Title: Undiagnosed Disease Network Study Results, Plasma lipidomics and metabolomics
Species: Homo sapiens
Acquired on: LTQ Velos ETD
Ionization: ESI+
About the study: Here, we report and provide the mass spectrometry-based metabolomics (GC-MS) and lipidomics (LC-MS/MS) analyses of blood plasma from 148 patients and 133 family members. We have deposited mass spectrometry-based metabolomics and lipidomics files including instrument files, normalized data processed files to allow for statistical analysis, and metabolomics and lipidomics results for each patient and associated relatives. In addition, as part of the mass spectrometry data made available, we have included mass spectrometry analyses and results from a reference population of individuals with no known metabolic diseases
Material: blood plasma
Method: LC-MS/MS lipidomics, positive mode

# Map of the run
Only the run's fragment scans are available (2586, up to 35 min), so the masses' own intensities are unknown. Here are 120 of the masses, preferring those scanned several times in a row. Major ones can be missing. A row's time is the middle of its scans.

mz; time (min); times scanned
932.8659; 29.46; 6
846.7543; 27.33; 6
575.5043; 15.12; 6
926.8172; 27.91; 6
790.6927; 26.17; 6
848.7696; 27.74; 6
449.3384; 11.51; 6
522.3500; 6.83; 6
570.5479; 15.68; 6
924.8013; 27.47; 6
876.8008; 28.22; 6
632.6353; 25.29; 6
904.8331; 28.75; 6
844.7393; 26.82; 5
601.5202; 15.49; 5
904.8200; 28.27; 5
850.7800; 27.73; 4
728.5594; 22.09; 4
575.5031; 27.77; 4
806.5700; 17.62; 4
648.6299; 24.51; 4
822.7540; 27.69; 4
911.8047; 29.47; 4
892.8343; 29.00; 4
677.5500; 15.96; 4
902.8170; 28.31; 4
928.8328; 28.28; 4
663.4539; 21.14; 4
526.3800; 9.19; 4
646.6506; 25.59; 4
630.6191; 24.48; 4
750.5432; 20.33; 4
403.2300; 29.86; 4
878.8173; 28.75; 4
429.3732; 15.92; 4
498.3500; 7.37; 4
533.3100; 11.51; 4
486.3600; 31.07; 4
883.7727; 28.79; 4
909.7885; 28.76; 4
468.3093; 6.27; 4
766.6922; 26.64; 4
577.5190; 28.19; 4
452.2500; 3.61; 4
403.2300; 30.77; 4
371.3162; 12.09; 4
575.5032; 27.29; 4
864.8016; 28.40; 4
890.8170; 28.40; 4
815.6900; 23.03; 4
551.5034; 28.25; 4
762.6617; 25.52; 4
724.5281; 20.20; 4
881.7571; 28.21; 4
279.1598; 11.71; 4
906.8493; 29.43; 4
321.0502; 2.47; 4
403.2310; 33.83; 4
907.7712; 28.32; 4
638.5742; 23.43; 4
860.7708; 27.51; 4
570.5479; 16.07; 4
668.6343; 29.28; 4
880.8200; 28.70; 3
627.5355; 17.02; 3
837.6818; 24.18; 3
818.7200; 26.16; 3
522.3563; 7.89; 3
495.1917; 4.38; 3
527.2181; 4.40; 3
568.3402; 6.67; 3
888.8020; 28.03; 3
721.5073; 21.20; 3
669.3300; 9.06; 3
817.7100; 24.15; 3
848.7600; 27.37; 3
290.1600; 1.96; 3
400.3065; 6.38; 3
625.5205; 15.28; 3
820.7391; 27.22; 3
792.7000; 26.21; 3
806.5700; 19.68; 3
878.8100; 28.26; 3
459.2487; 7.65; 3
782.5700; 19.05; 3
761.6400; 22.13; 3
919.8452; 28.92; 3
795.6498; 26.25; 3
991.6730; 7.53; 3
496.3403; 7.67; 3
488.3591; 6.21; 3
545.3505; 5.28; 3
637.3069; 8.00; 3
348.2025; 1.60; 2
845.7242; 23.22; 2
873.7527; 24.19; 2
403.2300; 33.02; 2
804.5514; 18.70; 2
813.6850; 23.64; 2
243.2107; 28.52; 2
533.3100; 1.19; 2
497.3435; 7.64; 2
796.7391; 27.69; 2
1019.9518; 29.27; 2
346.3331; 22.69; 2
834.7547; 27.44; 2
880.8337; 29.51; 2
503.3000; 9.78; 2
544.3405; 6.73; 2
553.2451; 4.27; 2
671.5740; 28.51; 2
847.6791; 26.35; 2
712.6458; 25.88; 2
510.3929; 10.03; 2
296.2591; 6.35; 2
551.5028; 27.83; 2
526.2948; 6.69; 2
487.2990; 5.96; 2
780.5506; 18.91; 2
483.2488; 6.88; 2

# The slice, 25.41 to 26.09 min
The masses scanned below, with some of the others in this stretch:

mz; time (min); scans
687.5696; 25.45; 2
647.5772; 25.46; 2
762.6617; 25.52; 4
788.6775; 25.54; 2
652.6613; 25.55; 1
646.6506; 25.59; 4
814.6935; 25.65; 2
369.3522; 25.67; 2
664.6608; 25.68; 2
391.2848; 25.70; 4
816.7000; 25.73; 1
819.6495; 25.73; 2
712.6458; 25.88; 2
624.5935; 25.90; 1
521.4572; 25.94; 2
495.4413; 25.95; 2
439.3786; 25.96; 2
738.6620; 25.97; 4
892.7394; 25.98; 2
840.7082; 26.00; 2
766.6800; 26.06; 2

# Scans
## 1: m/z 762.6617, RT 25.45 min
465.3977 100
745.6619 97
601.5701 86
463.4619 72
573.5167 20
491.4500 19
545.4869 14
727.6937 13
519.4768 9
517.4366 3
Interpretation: Ion formula C47H88NO6+; adduct and structure open.

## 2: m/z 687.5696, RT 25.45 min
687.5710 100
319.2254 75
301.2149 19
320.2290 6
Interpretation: Ion C45H76NaO3+, likely [M+Na]+ of C45H76O3; structure open. Class: Steroids and steroid derivatives.
Annotated peaks: 687.5710 precursor; 319.2254 C18H32NaO3+; 301.2149 C18H30NaO2+

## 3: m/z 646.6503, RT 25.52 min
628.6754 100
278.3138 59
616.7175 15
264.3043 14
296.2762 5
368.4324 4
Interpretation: Tentative composition C43H84NO2+. A better scan would help confirm this. Much of the strong signal is not assigned to this ion.

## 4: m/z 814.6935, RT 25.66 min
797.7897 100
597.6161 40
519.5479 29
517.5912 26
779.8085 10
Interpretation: Ion formula C51H92NO6+; adduct and structure open. A better scan would help confirm this. Much of the strong signal is not assigned to this ion.

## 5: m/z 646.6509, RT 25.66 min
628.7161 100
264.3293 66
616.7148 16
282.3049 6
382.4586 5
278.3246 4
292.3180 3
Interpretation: Ion formula C43H84NO2+; adduct and structure open. A better scan would help confirm this. Much of the strong signal is not assigned to this ion.

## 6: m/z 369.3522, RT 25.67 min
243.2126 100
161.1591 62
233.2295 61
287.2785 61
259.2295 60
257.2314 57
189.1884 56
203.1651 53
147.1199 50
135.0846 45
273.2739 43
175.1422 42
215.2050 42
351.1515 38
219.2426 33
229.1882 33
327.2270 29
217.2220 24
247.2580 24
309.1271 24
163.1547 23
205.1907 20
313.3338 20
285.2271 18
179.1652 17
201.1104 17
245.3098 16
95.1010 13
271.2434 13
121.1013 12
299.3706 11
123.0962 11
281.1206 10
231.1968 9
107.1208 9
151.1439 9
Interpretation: Ion formula C27H45+; adduct and structure open. A better scan would help confirm this. Much of the strong signal is not assigned to this ion.

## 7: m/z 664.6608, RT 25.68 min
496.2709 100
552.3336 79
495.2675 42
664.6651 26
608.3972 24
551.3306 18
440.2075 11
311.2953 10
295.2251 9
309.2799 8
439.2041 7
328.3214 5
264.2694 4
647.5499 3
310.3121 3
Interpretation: Tentative composition C43H86NO3+. Much of the strong signal is not assigned to this ion.

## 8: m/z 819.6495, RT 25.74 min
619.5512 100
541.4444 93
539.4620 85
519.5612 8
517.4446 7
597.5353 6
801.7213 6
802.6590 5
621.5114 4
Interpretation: Ion formula C51H88NaO6+; adduct and structure open. A better scan would help confirm this.
Annotated peaks: 541.4444 C30H62NaO6+; 517.4446 C30H61O6+

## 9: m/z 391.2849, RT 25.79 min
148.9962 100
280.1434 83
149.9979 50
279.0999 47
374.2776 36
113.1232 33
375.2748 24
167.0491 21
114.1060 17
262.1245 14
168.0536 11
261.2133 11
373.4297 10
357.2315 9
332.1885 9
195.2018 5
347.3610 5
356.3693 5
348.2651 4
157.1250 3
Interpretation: Ion formula C24H39O4+; adduct and structure open. A better scan would help confirm this. Much of the strong signal is not assigned to this ion.

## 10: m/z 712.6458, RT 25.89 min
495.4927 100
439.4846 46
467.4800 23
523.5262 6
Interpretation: Tentative composition C43H86NO6+. A better scan would help confirm this. Much of the strong signal is not assigned to this ion.

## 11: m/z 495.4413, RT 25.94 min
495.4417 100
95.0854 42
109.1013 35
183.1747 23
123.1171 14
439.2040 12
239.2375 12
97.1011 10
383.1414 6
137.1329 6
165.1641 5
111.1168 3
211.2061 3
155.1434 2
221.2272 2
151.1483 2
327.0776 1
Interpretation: Tentative composition C31H59O4+.
Annotated peaks: 495.4417 precursor; 239.2375 C16H31O+; 221.2272 C16H29+; 211.2061 C14H27O+; 183.1747 C12H23O+; 165.1641 C12H21+; 155.1434 C10H19O+; 151.1483 C11H19+; 137.1329 C10H17+; 123.1171 C9H15+; 111.1168 C8H15+; 109.1013 C8H13+; 97.1011 C7H13+; 95.0854 C7H11+

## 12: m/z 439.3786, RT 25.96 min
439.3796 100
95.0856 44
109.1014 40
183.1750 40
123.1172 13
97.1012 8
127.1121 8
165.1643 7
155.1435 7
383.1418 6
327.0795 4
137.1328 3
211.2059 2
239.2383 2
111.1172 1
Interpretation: Tentative composition C27H51O4+.
Annotated peaks: 439.3796 precursor; 211.2059 C14H27O+; 183.1750 C12H23O+; 165.1643 C12H21+; 155.1435 C10H19O+; 137.1328 C10H17+; 127.1121 C8H15O+; 123.1172 C9H15+; 109.1014 C8H13+; 97.1012 C7H13+; 95.0856 C7H11+

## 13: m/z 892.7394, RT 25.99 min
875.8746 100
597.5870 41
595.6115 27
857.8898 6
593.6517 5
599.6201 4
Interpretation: Tentative composition C57H98NO6+. A better scan would help confirm this. Much of the strong signal is not assigned to this ion.

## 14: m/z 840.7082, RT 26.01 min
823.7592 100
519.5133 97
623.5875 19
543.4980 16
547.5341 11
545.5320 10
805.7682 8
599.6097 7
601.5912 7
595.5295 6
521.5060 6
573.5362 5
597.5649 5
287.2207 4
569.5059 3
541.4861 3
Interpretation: Ion formula C53H94NO6+; adduct and structure open. A better scan would help confirm this.
Annotated peaks: 601.5912 C41H77O2+; 595.5295 C37H71O5+; 545.5320 C37H69O2+; 543.4980 C33H67O5+; 519.5133 C35H67O2+

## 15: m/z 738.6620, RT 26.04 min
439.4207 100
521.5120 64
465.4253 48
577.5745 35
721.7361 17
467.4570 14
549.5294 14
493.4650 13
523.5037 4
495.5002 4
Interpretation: Ion formula C45H88NO6+; adduct and structure open. A better scan would help confirm this.

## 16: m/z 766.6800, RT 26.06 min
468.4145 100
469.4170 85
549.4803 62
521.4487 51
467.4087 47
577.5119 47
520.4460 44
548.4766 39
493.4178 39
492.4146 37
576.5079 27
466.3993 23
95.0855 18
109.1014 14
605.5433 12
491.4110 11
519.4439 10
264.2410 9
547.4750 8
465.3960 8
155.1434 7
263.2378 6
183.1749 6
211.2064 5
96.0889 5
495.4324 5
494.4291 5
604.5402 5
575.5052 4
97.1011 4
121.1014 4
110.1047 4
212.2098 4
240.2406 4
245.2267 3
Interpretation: Tentative composition C47H90NO6+. The selected precursor is its M+2 isotope peak.

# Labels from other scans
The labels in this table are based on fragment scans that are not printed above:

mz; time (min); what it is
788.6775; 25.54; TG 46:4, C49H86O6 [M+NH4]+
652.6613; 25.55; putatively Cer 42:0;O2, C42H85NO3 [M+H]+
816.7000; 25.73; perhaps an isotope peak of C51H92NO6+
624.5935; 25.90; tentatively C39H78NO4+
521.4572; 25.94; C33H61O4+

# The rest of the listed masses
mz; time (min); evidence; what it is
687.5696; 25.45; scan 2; probably C45H76O3 [M+Na]+
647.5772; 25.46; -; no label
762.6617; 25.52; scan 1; probably C47H88NO6+
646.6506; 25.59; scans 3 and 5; tentatively C43H84NO2+ (the spectrum may be mixed)
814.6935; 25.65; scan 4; probably C51H92NO6+ (the spectrum may be mixed)
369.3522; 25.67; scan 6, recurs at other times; probably C27H45+ (the spectrum may be mixed) (perhaps background, or a peak's tail)
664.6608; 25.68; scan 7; tentatively C43H86NO3+ (the spectrum may be mixed)
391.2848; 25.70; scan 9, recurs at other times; probably C24H39O4+ (the spectrum may be mixed) (perhaps background, or a peak's tail)
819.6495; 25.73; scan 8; probably C51H88NaO6+
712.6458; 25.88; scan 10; tentatively C43H86NO6+ (the spectrum may be mixed)
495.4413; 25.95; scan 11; tentatively C31H59O4+
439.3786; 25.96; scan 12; tentatively C27H51O4+
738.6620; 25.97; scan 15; probably C45H88NO6+
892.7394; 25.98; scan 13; tentatively C57H98NO6+ (the spectrum may be mixed)
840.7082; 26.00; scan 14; probably C53H94NO6+
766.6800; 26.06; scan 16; perhaps an isotope peak of C47H90NO6+